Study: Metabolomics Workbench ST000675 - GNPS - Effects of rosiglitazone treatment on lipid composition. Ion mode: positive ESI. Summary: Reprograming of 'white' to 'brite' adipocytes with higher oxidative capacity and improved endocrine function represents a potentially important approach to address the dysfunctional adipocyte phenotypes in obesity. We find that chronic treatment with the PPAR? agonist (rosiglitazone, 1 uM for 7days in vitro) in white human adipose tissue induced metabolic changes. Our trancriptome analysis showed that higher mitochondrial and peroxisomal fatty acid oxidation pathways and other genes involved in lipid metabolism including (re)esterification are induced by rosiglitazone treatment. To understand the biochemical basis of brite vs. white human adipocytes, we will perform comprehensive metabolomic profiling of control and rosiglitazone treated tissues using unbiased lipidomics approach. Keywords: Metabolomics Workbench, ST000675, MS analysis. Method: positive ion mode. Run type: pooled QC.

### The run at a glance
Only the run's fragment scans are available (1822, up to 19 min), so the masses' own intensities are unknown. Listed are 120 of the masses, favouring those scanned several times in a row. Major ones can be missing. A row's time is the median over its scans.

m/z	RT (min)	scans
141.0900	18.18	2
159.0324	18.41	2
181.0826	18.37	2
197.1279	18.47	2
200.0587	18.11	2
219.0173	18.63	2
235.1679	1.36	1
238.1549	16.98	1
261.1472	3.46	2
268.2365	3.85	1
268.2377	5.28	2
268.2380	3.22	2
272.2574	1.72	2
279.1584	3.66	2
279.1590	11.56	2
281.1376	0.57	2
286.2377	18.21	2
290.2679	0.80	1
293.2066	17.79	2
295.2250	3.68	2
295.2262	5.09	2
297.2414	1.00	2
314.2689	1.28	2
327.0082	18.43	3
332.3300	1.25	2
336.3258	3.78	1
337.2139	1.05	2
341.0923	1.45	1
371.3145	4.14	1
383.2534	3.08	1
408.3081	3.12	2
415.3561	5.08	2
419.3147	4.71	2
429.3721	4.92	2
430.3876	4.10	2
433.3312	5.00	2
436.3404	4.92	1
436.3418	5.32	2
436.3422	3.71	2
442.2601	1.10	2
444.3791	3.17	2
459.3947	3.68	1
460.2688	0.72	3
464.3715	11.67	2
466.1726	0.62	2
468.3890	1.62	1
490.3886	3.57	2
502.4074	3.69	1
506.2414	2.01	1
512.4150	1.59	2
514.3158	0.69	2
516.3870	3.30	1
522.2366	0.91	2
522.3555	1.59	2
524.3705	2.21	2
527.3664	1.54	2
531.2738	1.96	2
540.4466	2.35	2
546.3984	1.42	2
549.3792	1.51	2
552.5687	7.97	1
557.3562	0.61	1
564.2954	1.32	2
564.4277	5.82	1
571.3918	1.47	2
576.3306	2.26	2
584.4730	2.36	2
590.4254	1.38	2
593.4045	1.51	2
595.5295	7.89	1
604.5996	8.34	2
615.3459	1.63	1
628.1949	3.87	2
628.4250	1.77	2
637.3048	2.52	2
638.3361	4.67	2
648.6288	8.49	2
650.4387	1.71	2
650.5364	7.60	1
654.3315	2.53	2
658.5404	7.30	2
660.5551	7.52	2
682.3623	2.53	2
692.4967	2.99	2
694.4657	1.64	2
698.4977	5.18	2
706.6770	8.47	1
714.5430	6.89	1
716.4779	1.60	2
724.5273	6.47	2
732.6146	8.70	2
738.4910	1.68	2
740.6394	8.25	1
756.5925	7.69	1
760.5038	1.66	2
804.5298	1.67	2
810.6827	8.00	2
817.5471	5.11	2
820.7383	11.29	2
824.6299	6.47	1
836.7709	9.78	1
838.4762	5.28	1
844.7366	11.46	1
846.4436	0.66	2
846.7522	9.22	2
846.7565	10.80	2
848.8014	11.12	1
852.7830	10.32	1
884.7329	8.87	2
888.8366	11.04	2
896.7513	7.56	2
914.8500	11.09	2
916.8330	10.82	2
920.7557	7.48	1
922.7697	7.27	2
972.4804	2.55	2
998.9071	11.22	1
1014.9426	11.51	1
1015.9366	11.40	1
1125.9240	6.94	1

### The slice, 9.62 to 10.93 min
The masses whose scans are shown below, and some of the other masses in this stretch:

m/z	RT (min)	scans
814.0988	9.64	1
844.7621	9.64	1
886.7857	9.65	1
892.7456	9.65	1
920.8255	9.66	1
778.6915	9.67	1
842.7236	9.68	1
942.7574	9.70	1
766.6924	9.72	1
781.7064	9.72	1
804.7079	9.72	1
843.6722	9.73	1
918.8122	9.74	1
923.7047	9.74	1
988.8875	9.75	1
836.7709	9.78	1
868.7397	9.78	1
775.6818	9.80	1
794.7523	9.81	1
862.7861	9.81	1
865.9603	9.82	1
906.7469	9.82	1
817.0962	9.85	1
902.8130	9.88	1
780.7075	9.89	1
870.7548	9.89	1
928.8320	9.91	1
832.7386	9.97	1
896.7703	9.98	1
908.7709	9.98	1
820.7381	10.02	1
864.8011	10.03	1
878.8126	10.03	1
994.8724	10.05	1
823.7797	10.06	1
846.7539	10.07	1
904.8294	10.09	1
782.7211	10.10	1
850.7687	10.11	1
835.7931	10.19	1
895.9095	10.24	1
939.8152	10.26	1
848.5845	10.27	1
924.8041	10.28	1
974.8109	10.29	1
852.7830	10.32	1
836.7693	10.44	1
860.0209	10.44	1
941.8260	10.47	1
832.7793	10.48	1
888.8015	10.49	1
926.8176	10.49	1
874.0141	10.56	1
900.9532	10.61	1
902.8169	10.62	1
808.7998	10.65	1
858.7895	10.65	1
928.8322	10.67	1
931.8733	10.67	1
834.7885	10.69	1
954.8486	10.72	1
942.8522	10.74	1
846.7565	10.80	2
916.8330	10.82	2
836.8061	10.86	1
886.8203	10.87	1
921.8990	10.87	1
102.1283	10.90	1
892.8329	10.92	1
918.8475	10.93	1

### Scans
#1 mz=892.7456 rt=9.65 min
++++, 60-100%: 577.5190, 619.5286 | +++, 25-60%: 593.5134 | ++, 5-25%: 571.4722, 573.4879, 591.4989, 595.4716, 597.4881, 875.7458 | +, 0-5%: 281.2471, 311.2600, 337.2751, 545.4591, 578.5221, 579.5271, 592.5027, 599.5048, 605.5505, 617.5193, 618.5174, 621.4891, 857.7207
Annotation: Tentative composition C57H98NO6+.
Annotated peaks: m/z 571.4722 C37H63O4+; m/z 573.4879 C37H65O4+; m/z 577.5190 C37H69O4+; m/z 591.4989 C37H67O5+; m/z 593.5134 C37H69O5+; m/z 595.4716 C39H63O4+; m/z 597.4881 C39H65O4+; m/z 599.5048 C39H67O4+; m/z 619.5286 C39H71O5+; m/z 621.4891 C41H65O4+

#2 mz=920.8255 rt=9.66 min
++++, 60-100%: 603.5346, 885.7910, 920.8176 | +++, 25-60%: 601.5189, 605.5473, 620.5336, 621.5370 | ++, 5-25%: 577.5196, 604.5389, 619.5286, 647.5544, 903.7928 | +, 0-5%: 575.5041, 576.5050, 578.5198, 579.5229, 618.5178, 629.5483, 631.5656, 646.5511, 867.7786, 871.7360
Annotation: Precursor loses H2O + NH3 to 885.7910. No formula scored well. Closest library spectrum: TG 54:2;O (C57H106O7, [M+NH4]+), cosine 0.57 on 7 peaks; too weak to name it.

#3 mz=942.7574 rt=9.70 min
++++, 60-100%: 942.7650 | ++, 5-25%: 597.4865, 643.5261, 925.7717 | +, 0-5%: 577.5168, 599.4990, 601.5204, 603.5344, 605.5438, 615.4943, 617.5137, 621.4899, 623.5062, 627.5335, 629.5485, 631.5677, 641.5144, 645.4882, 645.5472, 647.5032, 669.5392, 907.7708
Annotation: Composition C61H100NO6+; not identified further. (p = 0.94).
Annotated peaks: m/z 577.5168 C37H69O4+; m/z 597.4865 C39H65O4+; m/z 601.5204 C39H69O4+; m/z 603.5344 C39H71O4+; m/z 615.4943 C39H67O5+; m/z 617.5137 C39H69O5+; m/z 621.4899 C41H65O4+; m/z 623.5062 C41H67O4+; m/z 627.5335 C41H71O4+; m/z 629.5485 C41H73O4+; m/z 631.5677 C41H75O4+; m/z 641.5144 C41H69O5+; m/z 643.5261 C41H71O5+; m/z 645.4882 C43H65O4+; m/z 645.5472 C41H73O5+; m/z 647.5032 C43H67O4+; m/z 942.7650 C61H100NO6+ (precursor)

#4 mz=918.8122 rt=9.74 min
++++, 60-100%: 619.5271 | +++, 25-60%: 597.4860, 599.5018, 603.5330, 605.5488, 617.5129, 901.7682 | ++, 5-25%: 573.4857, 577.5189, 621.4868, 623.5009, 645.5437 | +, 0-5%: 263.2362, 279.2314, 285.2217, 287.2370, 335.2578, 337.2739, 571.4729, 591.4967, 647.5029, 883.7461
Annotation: Tentative composition C57H108NO7+.
Annotated peaks: m/z 337.2739 C21H37O3+; m/z 573.4857 C37H65O4+; m/z 577.5189 C37H69O4+; m/z 591.4967 C37H67O5+; m/z 603.5330 C39H71O4+; m/z 605.5488 C39H73O4+; m/z 617.5129 C39H69O5+; m/z 619.5271 C39H71O5+; m/z 645.5437 C41H73O5+

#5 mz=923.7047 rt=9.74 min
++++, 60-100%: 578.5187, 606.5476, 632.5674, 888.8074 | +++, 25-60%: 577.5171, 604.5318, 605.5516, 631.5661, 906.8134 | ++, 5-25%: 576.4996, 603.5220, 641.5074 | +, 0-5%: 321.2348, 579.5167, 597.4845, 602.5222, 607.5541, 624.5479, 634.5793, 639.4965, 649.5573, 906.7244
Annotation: Tentative composition C59H96NaO6+. This ion alone may not settle the call.

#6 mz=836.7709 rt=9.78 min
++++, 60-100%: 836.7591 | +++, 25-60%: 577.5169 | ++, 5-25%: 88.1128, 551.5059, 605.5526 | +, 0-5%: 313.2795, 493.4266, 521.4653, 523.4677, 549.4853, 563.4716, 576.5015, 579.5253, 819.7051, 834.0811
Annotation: Composition C52H102NO6+; not identified further. (p = 0.99).
Annotated peaks: m/z 549.4853 C35H65O4+; m/z 551.5059 C35H67O4+; m/z 577.5169 C37H69O4+; m/z 605.5526 C39H73O4+

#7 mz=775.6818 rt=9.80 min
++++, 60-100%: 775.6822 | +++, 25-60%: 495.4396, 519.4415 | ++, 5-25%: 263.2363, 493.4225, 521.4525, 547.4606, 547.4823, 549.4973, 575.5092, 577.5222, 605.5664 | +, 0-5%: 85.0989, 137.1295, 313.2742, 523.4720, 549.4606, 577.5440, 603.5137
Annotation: Ion C49H91O6+, likely [M+H]+ of C49H90O6; structure open. (p = 0.93).
Annotated peaks: m/z 263.2363 C18H31O+; m/z 313.2742 C19H37O3+; m/z 493.4225 C31H57O4+; m/z 495.4396 C31H59O4+; m/z 519.4415 C33H59O4+; m/z 523.4720 C33H63O4+; m/z 575.5092 C37H67O4+; m/z 577.5222 C37H69O4+ (loss of C12H22O2); m/z 775.6822 C49H91O6+ (precursor)

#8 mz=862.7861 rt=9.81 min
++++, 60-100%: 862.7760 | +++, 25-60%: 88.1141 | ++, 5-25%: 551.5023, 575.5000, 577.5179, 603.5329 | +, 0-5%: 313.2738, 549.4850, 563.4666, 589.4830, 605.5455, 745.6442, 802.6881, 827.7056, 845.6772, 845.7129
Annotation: Composition C54H104NO6+; not identified further. (p = 0.98). Class: Glycerolipids.
Annotated peaks: m/z 549.4850 C35H65O4+; m/z 551.5023 C35H67O4+; m/z 575.5000 C37H67O4+; m/z 577.5179 C37H69O4+; m/z 603.5329 C39H71O4+

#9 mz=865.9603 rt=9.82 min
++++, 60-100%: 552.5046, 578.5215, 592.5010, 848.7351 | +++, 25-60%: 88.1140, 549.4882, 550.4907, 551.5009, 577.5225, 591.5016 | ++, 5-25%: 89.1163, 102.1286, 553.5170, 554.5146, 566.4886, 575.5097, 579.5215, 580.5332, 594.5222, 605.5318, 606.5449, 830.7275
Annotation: Low-mass fragments fit 102.1286 C6H16N+. No formula scored well. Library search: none.

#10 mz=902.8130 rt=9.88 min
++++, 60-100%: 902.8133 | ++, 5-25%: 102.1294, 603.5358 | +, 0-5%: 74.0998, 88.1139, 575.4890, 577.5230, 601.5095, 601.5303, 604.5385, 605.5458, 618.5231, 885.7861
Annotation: Composition C57H108NO6+; not identified further.

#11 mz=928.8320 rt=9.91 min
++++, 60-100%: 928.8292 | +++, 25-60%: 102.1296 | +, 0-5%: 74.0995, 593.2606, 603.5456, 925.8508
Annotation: Tentative composition C59H110NO6+. A better scan would help confirm this.

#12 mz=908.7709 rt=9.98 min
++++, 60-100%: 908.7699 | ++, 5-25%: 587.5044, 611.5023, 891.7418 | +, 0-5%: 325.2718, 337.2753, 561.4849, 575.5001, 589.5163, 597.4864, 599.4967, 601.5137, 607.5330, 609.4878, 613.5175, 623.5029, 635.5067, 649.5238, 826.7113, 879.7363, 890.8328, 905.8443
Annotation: Composition C58H102NO6+; not identified further. (p = 0.96). Class: Glycerolipids.
Annotated peaks: m/z 325.2718 C20H37O3+; m/z 337.2753 C21H37O3+; m/z 561.4849 C36H65O4+; m/z 575.5001 C37H67O4+; m/z 587.5044 C38H67O4+; m/z 589.5163 C38H69O4+; m/z 597.4864 C39H65O4+; m/z 607.5330 C38H71O5+; m/z 609.4878 C40H65O4+; m/z 611.5023 C40H67O4+; m/z 613.5175 C40H69O4+; m/z 623.5029 C41H67O4+; m/z 635.5067 C42H67O4+; m/z 649.5238 C43H69O4+; m/z 826.7113 C56H92NO3+; m/z 891.7418 C58H99O6+ (loss of NH3); m/z 908.7699 C58H102NO6+ (precursor)

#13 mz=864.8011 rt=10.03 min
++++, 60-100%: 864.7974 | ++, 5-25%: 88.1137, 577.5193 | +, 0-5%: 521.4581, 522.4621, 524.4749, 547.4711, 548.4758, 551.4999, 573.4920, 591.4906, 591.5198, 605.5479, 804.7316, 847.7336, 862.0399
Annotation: Formula only (level 4): ion C54H106NO6+; adduct uncertain.
Annotated peaks: m/z 551.4999 C35H67O4+; m/z 577.5193 C37H69O4+; m/z 605.5479 C39H73O4+; m/z 864.7974 C54H106NO6+ (precursor)

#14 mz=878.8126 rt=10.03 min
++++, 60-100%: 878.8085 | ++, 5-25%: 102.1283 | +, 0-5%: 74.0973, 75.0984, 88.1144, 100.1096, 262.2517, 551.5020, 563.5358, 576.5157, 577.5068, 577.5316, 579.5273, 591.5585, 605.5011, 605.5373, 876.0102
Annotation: Low-mass fragments fit 102.1283 C6H16N+, 74.0973 C4H12N+. No formula scored well. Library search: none.

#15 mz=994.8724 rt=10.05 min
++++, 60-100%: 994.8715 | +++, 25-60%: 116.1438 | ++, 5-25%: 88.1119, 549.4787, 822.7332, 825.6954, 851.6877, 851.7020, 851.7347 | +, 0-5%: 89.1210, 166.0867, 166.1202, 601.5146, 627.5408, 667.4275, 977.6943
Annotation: Low-mass fragments fit 116.1438 C7H18N+, 88.1119 C5H14N+. No formula scored well. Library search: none.

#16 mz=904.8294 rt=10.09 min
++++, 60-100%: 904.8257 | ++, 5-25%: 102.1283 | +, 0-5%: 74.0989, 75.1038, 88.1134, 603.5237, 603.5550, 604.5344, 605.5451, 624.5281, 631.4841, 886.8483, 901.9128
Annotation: Tentative composition C57H110NO6+. (p = 0.85).
Annotated peaks: m/z 603.5550 C36H75O6+; m/z 604.5344 C38H70NO4+; m/z 904.8257 C57H110NO6+ (precursor)

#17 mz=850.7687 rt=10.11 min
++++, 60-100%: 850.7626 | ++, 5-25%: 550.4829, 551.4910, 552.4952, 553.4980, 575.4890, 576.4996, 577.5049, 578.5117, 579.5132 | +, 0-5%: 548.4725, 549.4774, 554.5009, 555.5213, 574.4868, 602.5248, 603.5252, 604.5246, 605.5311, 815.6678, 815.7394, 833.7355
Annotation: No formula scored well. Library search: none. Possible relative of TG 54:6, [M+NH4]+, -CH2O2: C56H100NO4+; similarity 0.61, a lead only.

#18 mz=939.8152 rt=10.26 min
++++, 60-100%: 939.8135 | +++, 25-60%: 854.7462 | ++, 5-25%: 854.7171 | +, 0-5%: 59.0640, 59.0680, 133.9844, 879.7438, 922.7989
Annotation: Tentative composition C59H107N2O6+. This ion alone may not settle the call. (p = 0.50).
Annotated peaks: m/z 879.7438 C57H99O6+ (loss of C2H8N2); m/z 939.8135 C59H107N2O6+ (precursor)

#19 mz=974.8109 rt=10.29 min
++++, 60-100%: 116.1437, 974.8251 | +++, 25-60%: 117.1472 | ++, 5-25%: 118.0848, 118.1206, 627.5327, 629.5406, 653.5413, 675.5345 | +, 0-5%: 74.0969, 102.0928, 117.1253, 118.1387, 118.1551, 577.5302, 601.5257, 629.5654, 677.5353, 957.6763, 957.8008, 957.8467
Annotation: Tentative composition C63H108NO6+. (p = 0.79).
Annotated peaks: m/z 627.5327 C41H71O4+; m/z 675.5345 C45H71O4+; m/z 974.8251 C63H108NO6+ (precursor)

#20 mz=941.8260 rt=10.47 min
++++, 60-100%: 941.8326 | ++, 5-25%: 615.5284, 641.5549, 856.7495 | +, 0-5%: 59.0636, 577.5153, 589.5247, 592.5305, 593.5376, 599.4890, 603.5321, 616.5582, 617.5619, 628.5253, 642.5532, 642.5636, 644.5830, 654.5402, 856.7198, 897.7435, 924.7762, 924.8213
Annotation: Composition C59H109N2O6+; not identified further. This ion alone may not settle the call. (p = 0.93).
Annotated peaks: m/z 589.5247 C38H69O4+; m/z 592.5305 C37H70NO4+; m/z 615.5284 C35H71N2O6+; m/z 641.5549 C42H73O4+; m/z 642.5636 C38H76NO6+; m/z 644.5830 C38H78NO6+; m/z 856.7495 C58H98NO3+; m/z 941.8326 C59H109N2O6+ (precursor)

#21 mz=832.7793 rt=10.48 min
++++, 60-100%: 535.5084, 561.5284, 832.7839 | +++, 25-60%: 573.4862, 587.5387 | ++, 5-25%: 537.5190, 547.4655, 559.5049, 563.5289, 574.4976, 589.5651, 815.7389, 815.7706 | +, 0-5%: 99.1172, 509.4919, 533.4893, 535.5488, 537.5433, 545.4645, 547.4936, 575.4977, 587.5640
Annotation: Composition C53H102NO5+; not identified further. (p = 0.98).
Annotated peaks: m/z 533.4893 C35H65O3+; m/z 535.5084 C35H67O3+; m/z 559.5049 C37H67O3+; m/z 561.5284 C37H69O3+; m/z 587.5387 C39H71O3+; m/z 832.7839 C53H102NO5+ (precursor)

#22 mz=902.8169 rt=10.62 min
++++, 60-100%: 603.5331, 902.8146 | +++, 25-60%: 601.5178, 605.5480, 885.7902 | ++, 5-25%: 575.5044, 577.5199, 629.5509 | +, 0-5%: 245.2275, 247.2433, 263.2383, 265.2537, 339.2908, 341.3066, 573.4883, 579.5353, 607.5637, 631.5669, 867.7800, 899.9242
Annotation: triacylglycerol; TG 54:3; C57H104O6; [M+NH4]+.
Annotated peaks: m/z 263.2383 C18H31O+; m/z 265.2537 C18H33O+; m/z 339.2908 C21H39O3+; m/z 575.5044 C37H67O4+; m/z 577.5199 C37H69O4+; m/z 601.5178 C39H69O4+; m/z 603.5331 C39H71O4+; m/z 605.5480 C39H73O4+; m/z 629.5509 C41H73O4+; m/z 885.7902 C57H105O6+ (loss of NH3); m/z 902.8146 C57H108NO6+ (precursor)

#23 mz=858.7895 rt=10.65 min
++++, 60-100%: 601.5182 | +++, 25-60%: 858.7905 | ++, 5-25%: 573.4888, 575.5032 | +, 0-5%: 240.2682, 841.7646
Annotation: Tentative composition C55H104NO5+.
Annotated peaks: m/z 573.4888 C37H65O4+; m/z 575.5032 C37H67O4+; m/z 601.5182 C39H69O4+; m/z 858.7905 C55H104NO5+ (precursor)

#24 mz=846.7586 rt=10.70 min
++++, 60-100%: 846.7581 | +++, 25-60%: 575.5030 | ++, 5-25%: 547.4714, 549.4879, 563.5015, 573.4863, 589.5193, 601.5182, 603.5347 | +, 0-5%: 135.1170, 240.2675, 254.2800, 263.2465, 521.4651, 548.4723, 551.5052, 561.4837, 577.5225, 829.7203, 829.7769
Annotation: Level 3: TG 50:3 | C53H96O6 | [M+NH4]+.
Annotated peaks: m/z 547.4714 C35H63O4+; m/z 549.4879 C35H65O4+; m/z 563.5015 C36H67O4+; m/z 573.4863 C37H65O4+; m/z 575.5030 C37H67O4+; m/z 589.5193 C38H69O4+; m/z 601.5182 C39H69O4+; m/z 603.5347 C39H71O4+; m/z 846.7581 C53H100NO6+ (precursor)

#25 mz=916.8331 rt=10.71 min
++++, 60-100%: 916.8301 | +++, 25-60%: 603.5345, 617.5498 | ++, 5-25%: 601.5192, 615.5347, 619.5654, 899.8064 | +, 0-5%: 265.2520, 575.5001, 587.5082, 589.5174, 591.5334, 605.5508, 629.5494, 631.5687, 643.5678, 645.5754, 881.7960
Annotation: Level 3: TG 55:3 | C58H106O6 | [M+NH4]+. Only the total of carbons and double bonds is known.
Annotated peaks: m/z 589.5174 C38H69O4+; m/z 601.5192 C39H69O4+; m/z 603.5345 C39H71O4+; m/z 615.5347 C40H71O4+; m/z 617.5498 C40H73O4+; m/z 619.5654 C40H75O4+; m/z 629.5494 C41H73O4+; m/z 899.8064 C58H107O6+ (loss of NH3); m/z 916.8301 C58H110NO6+ (precursor)

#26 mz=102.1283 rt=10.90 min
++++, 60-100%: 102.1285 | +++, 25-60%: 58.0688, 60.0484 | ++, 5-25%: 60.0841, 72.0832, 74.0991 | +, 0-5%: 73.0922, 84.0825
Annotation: Tentative composition C6H16N+. Possibly formed in the source. Some main peaks are unassigned, so the spectrum may be mixed.

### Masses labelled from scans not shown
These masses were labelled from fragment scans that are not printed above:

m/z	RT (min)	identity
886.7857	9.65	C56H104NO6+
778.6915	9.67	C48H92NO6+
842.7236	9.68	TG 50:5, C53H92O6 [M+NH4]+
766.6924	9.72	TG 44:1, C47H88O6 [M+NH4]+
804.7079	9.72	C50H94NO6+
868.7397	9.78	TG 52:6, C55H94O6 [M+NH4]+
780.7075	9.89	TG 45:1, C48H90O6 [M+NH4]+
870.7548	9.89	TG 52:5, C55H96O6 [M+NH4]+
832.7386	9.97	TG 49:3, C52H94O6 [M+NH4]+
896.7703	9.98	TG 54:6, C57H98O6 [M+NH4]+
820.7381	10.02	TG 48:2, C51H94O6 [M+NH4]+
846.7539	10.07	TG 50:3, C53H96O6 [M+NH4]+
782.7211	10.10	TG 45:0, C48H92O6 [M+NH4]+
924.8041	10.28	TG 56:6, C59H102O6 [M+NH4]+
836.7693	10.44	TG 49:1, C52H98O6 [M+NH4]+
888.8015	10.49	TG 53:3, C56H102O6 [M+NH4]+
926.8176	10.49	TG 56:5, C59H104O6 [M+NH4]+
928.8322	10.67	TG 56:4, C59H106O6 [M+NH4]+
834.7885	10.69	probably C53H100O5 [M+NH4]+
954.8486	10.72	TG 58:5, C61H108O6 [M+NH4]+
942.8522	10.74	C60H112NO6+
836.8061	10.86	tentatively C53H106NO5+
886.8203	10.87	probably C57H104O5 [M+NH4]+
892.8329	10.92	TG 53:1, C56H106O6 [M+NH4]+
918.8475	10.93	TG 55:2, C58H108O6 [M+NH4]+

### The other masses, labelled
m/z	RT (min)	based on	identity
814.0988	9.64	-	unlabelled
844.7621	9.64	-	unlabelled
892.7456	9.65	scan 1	tentatively C57H98NO6+
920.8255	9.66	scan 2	unlabelled
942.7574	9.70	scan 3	C61H100NO6+
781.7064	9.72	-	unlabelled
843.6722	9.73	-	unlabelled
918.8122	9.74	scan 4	tentatively C57H108NO7+
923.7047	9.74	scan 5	tentatively C59H96NaO6+
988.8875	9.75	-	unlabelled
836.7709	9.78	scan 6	C52H102NO6+
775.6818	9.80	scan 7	probably C49H90O6 [M+H]+
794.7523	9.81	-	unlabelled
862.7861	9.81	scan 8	C54H104NO6+
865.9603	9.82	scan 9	unlabelled
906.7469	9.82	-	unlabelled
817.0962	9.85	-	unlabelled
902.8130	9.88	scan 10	probably C57H108NO6+
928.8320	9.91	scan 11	tentatively C59H110NO6+
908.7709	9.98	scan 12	C58H102NO6+
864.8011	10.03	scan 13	C54H106NO6+
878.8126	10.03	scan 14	unlabelled
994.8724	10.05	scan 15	unlabelled
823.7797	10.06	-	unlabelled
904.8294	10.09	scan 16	tentatively C57H110NO6+
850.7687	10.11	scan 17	unlabelled
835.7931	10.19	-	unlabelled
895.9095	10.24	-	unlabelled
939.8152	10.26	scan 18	tentatively C59H107N2O6+
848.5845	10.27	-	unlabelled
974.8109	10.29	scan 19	tentatively C63H108NO6+
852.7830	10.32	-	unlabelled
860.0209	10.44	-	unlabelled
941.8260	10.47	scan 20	probably C59H109N2O6+
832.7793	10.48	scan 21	C53H102NO5+
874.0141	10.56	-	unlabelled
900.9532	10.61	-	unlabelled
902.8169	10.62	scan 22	TG 54:3, C57H104O6 [M+NH4]+
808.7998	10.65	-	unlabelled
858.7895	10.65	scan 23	tentatively C55H104NO5+
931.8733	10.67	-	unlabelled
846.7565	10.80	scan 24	TG 50:3, C53H96O6 [M+NH4]+
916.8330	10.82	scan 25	TG 55:3, C58H106O6 [M+NH4]+
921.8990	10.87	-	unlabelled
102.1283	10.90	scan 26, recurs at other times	tentatively C6H16N+ (the spectrum may be mixed) (perhaps background, or a peak's tail)